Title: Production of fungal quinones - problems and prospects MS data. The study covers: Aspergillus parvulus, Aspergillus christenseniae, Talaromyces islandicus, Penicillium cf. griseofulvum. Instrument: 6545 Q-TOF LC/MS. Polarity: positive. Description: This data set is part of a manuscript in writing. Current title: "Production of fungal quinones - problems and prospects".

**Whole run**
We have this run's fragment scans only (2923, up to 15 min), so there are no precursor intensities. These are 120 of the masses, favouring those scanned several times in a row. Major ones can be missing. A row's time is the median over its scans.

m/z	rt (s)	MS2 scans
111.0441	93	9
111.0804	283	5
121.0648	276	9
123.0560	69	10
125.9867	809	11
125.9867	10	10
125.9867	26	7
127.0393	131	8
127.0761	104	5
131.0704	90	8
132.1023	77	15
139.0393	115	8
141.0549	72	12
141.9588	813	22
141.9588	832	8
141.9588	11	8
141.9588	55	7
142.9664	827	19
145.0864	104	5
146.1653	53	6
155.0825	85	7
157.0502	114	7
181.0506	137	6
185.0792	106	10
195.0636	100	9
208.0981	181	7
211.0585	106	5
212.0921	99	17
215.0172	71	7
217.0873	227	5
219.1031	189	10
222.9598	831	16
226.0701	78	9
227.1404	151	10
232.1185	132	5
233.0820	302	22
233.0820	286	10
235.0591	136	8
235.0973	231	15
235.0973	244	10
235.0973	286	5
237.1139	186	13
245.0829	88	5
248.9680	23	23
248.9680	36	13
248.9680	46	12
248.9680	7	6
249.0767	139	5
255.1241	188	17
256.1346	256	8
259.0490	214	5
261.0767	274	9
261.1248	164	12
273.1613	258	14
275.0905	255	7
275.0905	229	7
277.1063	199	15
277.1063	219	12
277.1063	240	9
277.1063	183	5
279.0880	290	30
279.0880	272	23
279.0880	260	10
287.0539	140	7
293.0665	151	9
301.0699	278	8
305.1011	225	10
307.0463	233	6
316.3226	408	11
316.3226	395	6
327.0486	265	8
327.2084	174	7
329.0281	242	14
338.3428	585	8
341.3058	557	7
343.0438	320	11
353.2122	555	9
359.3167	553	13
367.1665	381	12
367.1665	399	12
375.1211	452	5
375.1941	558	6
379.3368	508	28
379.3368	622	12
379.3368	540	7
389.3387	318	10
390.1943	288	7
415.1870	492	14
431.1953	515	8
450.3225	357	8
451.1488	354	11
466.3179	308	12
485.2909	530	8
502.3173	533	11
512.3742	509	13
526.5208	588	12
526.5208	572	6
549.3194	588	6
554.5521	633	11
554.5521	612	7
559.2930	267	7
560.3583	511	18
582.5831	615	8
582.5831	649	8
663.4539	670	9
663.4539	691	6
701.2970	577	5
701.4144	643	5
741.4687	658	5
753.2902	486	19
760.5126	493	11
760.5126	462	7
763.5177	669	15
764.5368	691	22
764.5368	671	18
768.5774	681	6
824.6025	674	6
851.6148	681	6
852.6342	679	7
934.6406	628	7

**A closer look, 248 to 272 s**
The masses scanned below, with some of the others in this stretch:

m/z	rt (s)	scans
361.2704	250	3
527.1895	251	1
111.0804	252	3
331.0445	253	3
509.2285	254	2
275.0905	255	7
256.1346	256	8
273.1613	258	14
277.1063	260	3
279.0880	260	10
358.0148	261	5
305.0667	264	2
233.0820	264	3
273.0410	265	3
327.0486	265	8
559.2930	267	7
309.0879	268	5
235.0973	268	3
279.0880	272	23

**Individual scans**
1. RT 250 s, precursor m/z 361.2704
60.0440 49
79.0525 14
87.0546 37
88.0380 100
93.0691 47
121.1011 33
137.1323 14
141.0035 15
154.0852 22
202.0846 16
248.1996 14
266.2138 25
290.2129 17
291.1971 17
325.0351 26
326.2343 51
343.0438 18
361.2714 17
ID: C18H37N2O5+; most likely C18H36N2O5 as [M+H]+. No structure assigned. A better scan would help confirm this. (p = 0.91).
Structure candidates for C18H36N2O5 [M+H]+, most likely first:
Neoenactin NL1, CCCCCC(O)CCCCCCC(=O)CCN(O)C(=O)C(N)CO (34%)
something else (66%)
Peak assignments:
361.2714 precursor
248.1996 C16H26NO+
154.0852 C8H12NO2+
137.1323 C10H17+
121.1011 C9H13+
93.0691 C7H9+
88.0380 C3H6NO2+
87.0546 C3H7N2O+
60.0440 C2H6NO+

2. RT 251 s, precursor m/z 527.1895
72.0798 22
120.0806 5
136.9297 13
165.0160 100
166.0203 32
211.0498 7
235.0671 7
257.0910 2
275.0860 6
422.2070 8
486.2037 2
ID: Fragments with one fitting formula: 120.0806 C8H10N+, 72.0798 C4H10N+. Formula: undetermined. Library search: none.

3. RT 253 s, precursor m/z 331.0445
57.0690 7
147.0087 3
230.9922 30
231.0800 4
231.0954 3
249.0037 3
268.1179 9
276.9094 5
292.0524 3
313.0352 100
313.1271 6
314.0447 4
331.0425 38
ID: Fragments with one fitting formula: 57.0690 C4H9+. Tentative formulas, best first: C16H11O8+ 0.70. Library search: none.

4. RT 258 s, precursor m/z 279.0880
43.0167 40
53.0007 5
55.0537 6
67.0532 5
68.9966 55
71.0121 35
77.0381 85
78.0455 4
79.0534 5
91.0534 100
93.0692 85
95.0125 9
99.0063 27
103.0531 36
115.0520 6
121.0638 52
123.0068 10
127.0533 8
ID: C14H15O6+; most likely C14H14O6 as [M+H]+. No structure assigned. (p = 0.78).
Peak assignments:
127.0533 C10H7+
121.0638 C8H9O+
103.0531 C8H7+
99.0063 C4H3O3+
95.0125 C5H3O2+
93.0692 C7H9+
91.0534 C7H7+
79.0534 C6H7+
77.0381 C6H5+
71.0121 C3H3O2+
68.9966 C3HO2+
67.0532 C5H7+
55.0537 C4H7+
43.0167 C2H3O+

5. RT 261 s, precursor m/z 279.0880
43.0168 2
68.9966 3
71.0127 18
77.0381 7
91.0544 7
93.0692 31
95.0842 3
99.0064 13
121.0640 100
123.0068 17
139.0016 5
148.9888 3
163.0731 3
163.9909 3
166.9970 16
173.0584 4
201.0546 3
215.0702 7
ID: C14H15O6+; most likely C14H14O6 as [M+H]+. No structure assigned. (p = 0.84).
Peak assignments:
215.0702 C13H11O3+
173.0584 C11H9O2+
121.0640 C8H9O+
99.0064 C4H3O3+
93.0692 C7H9+
91.0544 C7H7+
77.0381 C6H5+
71.0127 C3H3O2+

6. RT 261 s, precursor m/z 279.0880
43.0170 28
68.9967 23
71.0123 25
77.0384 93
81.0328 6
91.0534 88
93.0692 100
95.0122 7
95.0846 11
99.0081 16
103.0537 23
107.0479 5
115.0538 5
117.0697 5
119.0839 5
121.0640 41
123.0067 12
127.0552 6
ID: C14H15O6+; most likely C14H14O6 as [M+H]+. No structure assigned. (p = 0.77).
Peak assignments:
121.0640 C8H9O+
117.0697 C9H9+
115.0538 C9H7+
107.0479 C7H7O+
103.0537 C8H7+
99.0081 C4H3O3+
95.0846 C7H11+
95.0122 C5H3O2+
93.0692 C7H9+
91.0534 C7H7+
81.0328 C5H5O+
77.0384 C6H5+
71.0123 C3H3O2+
68.9967 C3HO2+
43.0170 C2H3O+

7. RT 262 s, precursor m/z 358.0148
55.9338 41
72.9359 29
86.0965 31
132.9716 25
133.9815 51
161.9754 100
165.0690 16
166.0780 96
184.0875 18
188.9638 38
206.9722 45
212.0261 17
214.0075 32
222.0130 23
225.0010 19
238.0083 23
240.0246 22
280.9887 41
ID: Reads as calcium adduct ion (CaC13H15O7Cl+). (p = 0.56)

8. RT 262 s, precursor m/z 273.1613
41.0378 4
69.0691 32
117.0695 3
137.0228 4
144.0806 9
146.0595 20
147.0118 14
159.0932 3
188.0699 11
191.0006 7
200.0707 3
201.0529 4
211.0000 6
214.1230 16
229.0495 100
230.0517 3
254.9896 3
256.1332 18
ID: C16H21N2O2+; most likely C16H20N2O2 as [M+H]+. No structure assigned.

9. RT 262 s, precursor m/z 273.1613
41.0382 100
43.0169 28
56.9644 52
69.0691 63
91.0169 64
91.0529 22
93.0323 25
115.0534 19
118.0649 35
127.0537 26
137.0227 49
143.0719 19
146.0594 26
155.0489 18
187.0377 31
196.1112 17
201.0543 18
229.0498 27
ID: Best ion formula, uncertain: C16H21N2O2+. (p = 0.70).
Peak assignments:
196.1112 C14H14N+
155.0489 C11H7O+
146.0594 C9H8NO+
143.0719 C10H9N+•
127.0537 C10H7+
118.0649 C8H8N+
115.0534 C9H7+
93.0323 C6H5O+
91.0529 C7H7+
69.0691 C5H9+
43.0169 C2H3O+
41.0382 C3H5+

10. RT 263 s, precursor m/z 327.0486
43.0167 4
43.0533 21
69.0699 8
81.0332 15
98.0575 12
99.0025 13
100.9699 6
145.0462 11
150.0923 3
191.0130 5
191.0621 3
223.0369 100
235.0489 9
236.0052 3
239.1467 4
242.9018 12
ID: Best ion formula, uncertain: C15H12NaO7+. A better scan would help confirm this. (p = 0.75).
Peak assignments:
81.0332 C5H5O+
43.0533 C3H7+
43.0167 C2H3O+

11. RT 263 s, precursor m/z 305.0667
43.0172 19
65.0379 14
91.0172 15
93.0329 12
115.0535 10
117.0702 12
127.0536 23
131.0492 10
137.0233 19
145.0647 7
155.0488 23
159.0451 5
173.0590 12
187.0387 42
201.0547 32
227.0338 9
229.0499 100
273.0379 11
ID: C15H13O7+; most likely C15H12O7 as [M+H]+. No structure assigned. (p = 0.99).
Peak assignments:
273.0379 C14H9O6+
229.0499 C13H9O4+
227.0338 C13H7O4+
201.0547 C12H9O3+
187.0387 C11H7O3+
173.0590 C11H9O2+
155.0488 C11H7O+
145.0647 C10H9O+
137.0233 C7H5O3+
131.0492 C9H7O+
127.0536 C10H7+
117.0702 C9H9+
115.0535 C9H7+
93.0329 C6H5O+
65.0379 C5H5+
43.0172 C2H3O+

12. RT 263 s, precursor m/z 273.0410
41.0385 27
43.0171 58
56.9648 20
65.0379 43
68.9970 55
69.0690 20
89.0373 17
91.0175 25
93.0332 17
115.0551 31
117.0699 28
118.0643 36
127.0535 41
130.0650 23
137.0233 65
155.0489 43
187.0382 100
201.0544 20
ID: Best ion formula, uncertain: C14H9O6+. (p = 0.84).
Peak assignments:
201.0544 C12H9O3+
187.0382 C11H7O3+
155.0489 C11H7O+
137.0233 C7H5O3+
127.0535 C10H7+
93.0332 C6H5O+
89.0373 C7H5+
68.9970 C3HO2+
43.0171 C2H3O+

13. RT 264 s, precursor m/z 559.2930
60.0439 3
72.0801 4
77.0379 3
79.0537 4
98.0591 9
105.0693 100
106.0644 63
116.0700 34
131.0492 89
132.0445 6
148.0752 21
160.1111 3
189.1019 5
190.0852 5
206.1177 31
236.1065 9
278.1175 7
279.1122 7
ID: Best ion formula, uncertain: C32H39N4O5+. (p = 0.73).
Peak assignments:
279.1122 C17H15N2O2+
278.1175 C18H16NO2+
236.1065 C16H14NO+
206.1177 C12H16NO2+
190.0852 C11H12NO2+
189.1019 C11H13N2O+
148.0752 C9H10NO+
132.0445 C8H6NO+
131.0492 C9H7O+
116.0700 C5H10NO2+
106.0644 C7H8N+
105.0693 C8H9+
98.0591 C5H8NO+
72.0801 C4H10N+

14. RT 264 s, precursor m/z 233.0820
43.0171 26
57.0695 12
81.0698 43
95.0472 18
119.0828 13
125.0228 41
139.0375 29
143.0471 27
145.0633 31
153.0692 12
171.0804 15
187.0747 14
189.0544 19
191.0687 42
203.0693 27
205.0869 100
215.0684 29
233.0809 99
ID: C13H13O4+; most likely C13H12O4 as [M+H]+. No structure assigned. (p = 0.82).
Structure candidates for C13H12O4 [M+H]+, most likely first:
O=C1OC(=O)C2C3CC(C12)C1C2C=CC(O2)C31 (7%)
O=C1CC=C(C=Cc2ccc(C(=O)O)o2)CC1 (4%)
something else (89%)
Peak assignments:
233.0809 precursor
215.0684 C13H11O3+
203.0693 C12H11O3+
191.0687 C11H11O3+
189.0544 C11H9O3+
187.0747 C12H11O2+
171.0804 C12H11O+
153.0692 C12H9+
145.0633 C10H9O+
139.0375 C7H7O3+
125.0228 C6H5O3+
81.0698 C6H9+
43.0171 C2H3O+

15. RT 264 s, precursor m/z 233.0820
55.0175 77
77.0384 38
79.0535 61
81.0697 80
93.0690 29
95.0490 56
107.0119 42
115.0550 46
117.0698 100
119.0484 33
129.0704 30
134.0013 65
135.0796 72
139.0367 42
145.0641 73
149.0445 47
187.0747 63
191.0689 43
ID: C13H13O4+; most likely C13H12O4 as [M+H]+. No structure assigned. (p = 0.92).
Structure candidates for C13H12O4 [M+H]+, most likely first:
C=C(C=O)C1Cc2cc(C(C)=O)c(O)cc2O1 (16%)
2-methyl-6,7,8,10-tetrahydropyrano[3,2-b]chromene-4,9-dione, Cc1cc(=O)c2c(o1)CC1=C(CCCC1=O)O2 (6%)
something else (78%)
Peak assignments:
191.0689 C11H11O3+
187.0747 C12H11O2+
145.0641 C10H9O+
135.0796 C9H11O+
129.0704 C10H9+
119.0484 C8H7O+
117.0698 C9H9+
95.0490 C6H7O+
93.0690 C7H9+
81.0697 C6H9+
79.0535 C6H7+
77.0384 C6H5+
55.0175 C3H3O+

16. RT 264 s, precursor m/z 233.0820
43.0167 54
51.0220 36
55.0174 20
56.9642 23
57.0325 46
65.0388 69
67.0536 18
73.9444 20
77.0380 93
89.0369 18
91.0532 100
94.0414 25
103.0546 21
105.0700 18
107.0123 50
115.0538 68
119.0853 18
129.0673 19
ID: C13H13O4+; most likely C13H12O4 as [M+H]+. No structure assigned. (p = 0.92).
Peak assignments:
119.0853 C9H11+
115.0538 C9H7+
105.0700 C8H9+
103.0546 C8H7+
94.0414 C6H6O+•
91.0532 C7H7+
77.0380 C6H5+
67.0536 C5H7+
65.0388 C5H5+
57.0325 C3H5O+
55.0174 C3H3O+
51.0220 C4H3+
43.0167 C2H3O+

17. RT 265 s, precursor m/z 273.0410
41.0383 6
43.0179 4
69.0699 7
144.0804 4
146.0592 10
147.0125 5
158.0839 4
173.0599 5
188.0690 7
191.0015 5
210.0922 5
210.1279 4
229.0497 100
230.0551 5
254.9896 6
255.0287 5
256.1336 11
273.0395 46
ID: Best ion formula, uncertain: C14H9O6+. (p = 0.59).
Peak assignments:
273.0395 precursor
229.0497 C13H9O4+
173.0599 C11H9O2+

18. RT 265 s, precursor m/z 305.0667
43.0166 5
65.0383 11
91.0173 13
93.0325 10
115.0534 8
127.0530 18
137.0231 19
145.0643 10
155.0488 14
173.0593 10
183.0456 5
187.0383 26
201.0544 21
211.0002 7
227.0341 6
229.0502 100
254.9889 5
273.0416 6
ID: C15H13O7+; most likely C15H12O7 as [M+H]+. No structure assigned. (p = 0.98).
Peak assignments:
227.0341 C13H7O4+
201.0544 C12H9O3+
187.0383 C11H7O3+
173.0593 C11H9O2+
155.0488 C11H7O+
145.0643 C10H9O+
137.0231 C7H5O3+
127.0530 C10H7+
115.0534 C9H7+
93.0325 C6H5O+
65.0383 C5H5+

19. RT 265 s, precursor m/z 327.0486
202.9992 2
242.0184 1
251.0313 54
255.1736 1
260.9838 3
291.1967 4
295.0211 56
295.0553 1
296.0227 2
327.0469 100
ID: Elutes with scan 11, and the two masses fit one molecule, C15H12O7, as [M+H]+ there and [M+Na]+ here. That would make the ion C15H12NaO7+.
Peak assignments:
327.0469 precursor
295.0211 C14H8NaO6+

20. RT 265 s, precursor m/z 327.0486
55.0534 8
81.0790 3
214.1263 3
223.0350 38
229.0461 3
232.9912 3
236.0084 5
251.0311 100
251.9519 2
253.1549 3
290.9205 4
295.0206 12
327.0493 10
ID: Elutes with scan 11, and together they fit one molecule, C15H12O7, as [M+H]+ there and [M+Na]+ here. That would make the ion C15H12NaO7+.
Peak assignments:
327.0493 precursor
295.0206 C14H8NaO6+
251.0311 C13H8NaO4+
223.0350 C12H8NaO3+
55.0534 C4H7+

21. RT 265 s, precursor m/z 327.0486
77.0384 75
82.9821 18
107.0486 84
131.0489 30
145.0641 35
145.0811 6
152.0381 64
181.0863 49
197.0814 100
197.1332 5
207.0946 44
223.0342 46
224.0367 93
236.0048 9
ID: Appears at about the same time as scan 11, and together they fit one molecule, C15H12O7, as [M+H]+ there and [M+Na]+ here. That would make the ion C15H12NaO7+.

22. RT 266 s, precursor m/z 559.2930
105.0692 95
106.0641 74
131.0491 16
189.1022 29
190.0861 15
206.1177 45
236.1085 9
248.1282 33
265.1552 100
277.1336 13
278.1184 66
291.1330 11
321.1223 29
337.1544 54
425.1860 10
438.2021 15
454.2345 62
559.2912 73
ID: C32H39N4O5+; most likely C32H38N4O5 as [M+H]+. No structure assigned. (p = 0.88).
Structure candidates for C32H38N4O5 [M+H]+, most likely first:
CC(C)C(NC(=O)CC(NC(=O)CC(NC(=O)CC(N)c1ccccc1)c1ccccc1)c1ccccc1)C(=O)O (in silico) (20%)
something else (80%)
Peak assignments:
559.2912 precursor
425.1860 C27H25N2O3+
337.1544 C20H21N2O3+
321.1223 C19H17N2O3+
291.1330 C15H19N2O4+
277.1336 C18H17N2O+
265.1552 C14H21N2O3+
248.1282 C14H18NO3+
206.1177 C12H16NO2+
190.0861 C11H12NO2+
189.1022 C11H13N2O+
131.0491 C9H7O+
106.0641 C7H8N+
105.0692 C8H9+

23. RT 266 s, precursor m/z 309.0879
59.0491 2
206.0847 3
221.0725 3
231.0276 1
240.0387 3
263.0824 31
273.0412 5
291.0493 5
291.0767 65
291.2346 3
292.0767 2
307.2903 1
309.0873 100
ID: C17H13N2O4+; most likely C17H12N2O4 as [M+H]+. No structure assigned. A better scan would help confirm this. (p = 0.89).
Structure candidates for C17H12N2O4 [M+H]+, most likely first:
Flazin, O=C(O)c1cc2c([nH]c3ccccc32)c(-c2ccc(CO)o2)n1 (38%)
Chaetominedione, O=c1[nH]c(=O)c(-c2ccc(CO)o2)c2[nH]c3ccccc3cc1-2 (7%)
O=C(O)CN1C(=O)c2ccccc2N2C(=O)c3ccccc3C12 (3%)
something else (52%)
Peak assignments:
309.0873 precursor
291.0767 C17H11N2O3+

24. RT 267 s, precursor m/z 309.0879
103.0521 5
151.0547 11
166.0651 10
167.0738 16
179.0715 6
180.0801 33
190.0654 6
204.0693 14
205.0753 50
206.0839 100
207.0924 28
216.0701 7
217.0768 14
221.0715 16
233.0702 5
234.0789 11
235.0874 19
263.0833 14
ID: C17H13N2O4+; most likely C17H12N2O4 as [M+H]+. No structure assigned. (p = 0.97).
Structure candidates for C17H12N2O4 [M+H]+, most likely first:
Flazin, O=C(O)c1cc2c([nH]c3ccccc32)c(-c2ccc(CO)o2)n1 (47%)
O=C1c2ccncc2-c2[nH]c(=O)c3cc(CO)c(CO)cc3c21 (8%)
O=C1c2ncccc2-c2[nH]c(=O)c3cc(CO)c(CO)cc3c21 (7%)
O=C1c2cnccc2-c2[nH]c(=O)c3cc(CO)c(CO)cc3c21 (6%)
Cc1c(C(=O)O)cc2n(c1=O)C(O)c1cc3ccccc3nc1-2 (in silico) (3%)
something else (29%)
Peak assignments:
234.0789 C15H10N2O+•
233.0702 C15H9N2O+
221.0715 C14H9N2O+
206.0839 C14H10N2+•
205.0753 C14H9N2+
190.0654 C14H8N+
180.0801 C13H10N+
166.0651 C12H8N+
151.0547 C12H7+

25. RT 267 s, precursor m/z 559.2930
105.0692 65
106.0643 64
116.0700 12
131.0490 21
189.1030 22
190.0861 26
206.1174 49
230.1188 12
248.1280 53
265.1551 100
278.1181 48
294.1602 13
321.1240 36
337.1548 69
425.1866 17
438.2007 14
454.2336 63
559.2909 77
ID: C32H39N4O5+; most likely C32H38N4O5 as [M+H]+. No structure assigned. (p = 0.88).
Structure candidates for C32H38N4O5 [M+H]+, most likely first:
CC(C)C(NC(=O)CC(NC(=O)CC(NC(=O)CC(N)c1ccccc1)c1ccccc1)c1ccccc1)C(=O)O (in silico) (20%)
something else (80%)
Peak assignments:
559.2909 precursor
438.2007 C24H28N3O5+
337.1548 C20H21N2O3+
321.1240 C19H17N2O3+
278.1181 C18H16NO2+
265.1551 C14H21N2O3+
248.1280 C14H18NO3+
206.1174 C12H16NO2+
190.0861 C11H12NO2+
131.0490 C9H7O+
116.0700 C5H10NO2+
106.0643 C7H8N+
105.0692 C8H9+

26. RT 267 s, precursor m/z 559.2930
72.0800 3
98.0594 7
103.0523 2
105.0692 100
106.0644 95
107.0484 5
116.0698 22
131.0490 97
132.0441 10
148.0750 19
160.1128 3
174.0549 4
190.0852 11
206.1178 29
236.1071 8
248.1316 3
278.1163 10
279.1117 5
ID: Best ion formula, uncertain: C32H39N4O5+. (p = 0.73).
Peak assignments:
279.1117 C17H15N2O2+
278.1163 C18H16NO2+
236.1071 C16H14NO+
206.1178 C12H16NO2+
190.0852 C11H12NO2+
148.0750 C9H10NO+
132.0441 C8H6NO+
131.0490 C9H7O+
116.0698 C5H10NO2+
107.0484 C7H7O+
106.0644 C7H8N+
105.0692 C8H9+
98.0594 C5H8NO+

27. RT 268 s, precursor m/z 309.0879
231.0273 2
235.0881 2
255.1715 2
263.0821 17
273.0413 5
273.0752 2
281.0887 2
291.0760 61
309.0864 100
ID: C17H13N2O4+; most likely C17H12N2O4 as [M+H]+. No structure assigned. (p = 0.95).
Structure candidates for C17H12N2O4 [M+H]+, most likely first:
Flazin, O=C(O)c1cc2c([nH]c3ccccc32)c(-c2ccc(CO)o2)n1 (43%)
Chaetominedione, O=c1[nH]c(=O)c(-c2ccc(CO)o2)c2[nH]c3ccccc3cc1-2 (8%)
O=C(O)CN1C(=O)c2ccccc2N2C(=O)c3ccccc3C12 (4%)
something else (45%)
Peak assignments:
309.0864 precursor
291.0760 C17H11N2O3+
263.0821 C16H11N2O2+

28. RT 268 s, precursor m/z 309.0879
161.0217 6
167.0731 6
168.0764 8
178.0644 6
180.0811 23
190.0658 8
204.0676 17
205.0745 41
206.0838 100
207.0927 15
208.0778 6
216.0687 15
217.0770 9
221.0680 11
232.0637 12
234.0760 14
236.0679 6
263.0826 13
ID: C17H13N2O4+; most likely C17H12N2O4 as [M+H]+. No structure assigned. (p = 0.97).
Structure candidates for C17H12N2O4 [M+H]+, most likely first:
Flazin, O=C(O)c1cc2c([nH]c3ccccc32)c(-c2ccc(CO)o2)n1 (47%)
O=C1c2ccncc2-c2[nH]c(=O)c3cc(CO)c(CO)cc3c21 (8%)
O=C1c2ncccc2-c2[nH]c(=O)c3cc(CO)c(CO)cc3c21 (7%)
O=C1c2cnccc2-c2[nH]c(=O)c3cc(CO)c(CO)cc3c21 (6%)
Cc1c(C(=O)O)cc2n(c1=O)C(O)c1cc3ccccc3nc1-2 (in silico) (3%)
something else (29%)
Peak assignments:
232.0637 C15H8N2O+•
216.0687 C15H8N2+•
206.0838 C14H10N2+•
205.0745 C14H9N2+
204.0676 C14H8N2+•
180.0811 C13H10N+
178.0644 C13H8N+
161.0217 C9H5O3+

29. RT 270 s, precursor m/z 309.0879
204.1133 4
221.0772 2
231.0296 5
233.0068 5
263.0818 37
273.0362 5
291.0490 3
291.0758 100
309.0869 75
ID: C17H13N2O4+; most likely C17H12N2O4 as [M+H]+. No structure assigned. (p = 0.95).
Structure candidates for C17H12N2O4 [M+H]+, most likely first:
Flazin, O=C(O)c1cc2c([nH]c3ccccc32)c(-c2ccc(CO)o2)n1 (43%)
Chaetominedione, O=c1[nH]c(=O)c(-c2ccc(CO)o2)c2[nH]c3ccccc3cc1-2 (8%)
O=C(O)CN1C(=O)c2ccccc2N2C(=O)c3ccccc3C12 (4%)
something else (45%)
Peak assignments:
309.0869 precursor
291.0758 C17H11N2O3+
263.0818 C16H11N2O2+

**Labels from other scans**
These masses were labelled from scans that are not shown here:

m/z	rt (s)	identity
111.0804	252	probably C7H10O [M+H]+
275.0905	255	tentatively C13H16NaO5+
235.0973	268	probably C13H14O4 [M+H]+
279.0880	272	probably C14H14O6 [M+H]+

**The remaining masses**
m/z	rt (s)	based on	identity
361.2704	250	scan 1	probably C18H36N2O5 [M+H]+
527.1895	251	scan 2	not assigned
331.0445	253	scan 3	not assigned
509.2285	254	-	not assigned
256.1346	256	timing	probably [M+H-NH3]+ of the molecule that gives 273.1613 (C16H20N2O2)
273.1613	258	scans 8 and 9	probably C16H20N2O2 [M+H]+
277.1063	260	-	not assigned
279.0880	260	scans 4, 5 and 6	probably C14H14O6 [M+H]+
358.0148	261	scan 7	probably a calcium adduct ion
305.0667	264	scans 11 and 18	probably C15H12O7 [M+H]+
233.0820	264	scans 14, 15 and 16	probably C13H12O4 [M+H]+
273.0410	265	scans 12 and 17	tentatively C14H9O6+
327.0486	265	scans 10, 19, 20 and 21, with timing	probably [M+Na]+ of the molecule that gives 305.0667 (C15H12O7)
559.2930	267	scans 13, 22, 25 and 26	probably C32H38N4O5 [M+H]+
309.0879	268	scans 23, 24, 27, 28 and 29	probably C17H12N2O4 [M+H]+

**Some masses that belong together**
- At 258 s, 2 masses probably come from one molecule, C16H20N2O2: 273.1613 [M+H]+ and 256.1346 [M+H-NH3]+.
- At 264 s, 2 masses probably come from one molecule, C15H12O7: 305.0667 [M+H]+ and 327.0486 [M+Na]+.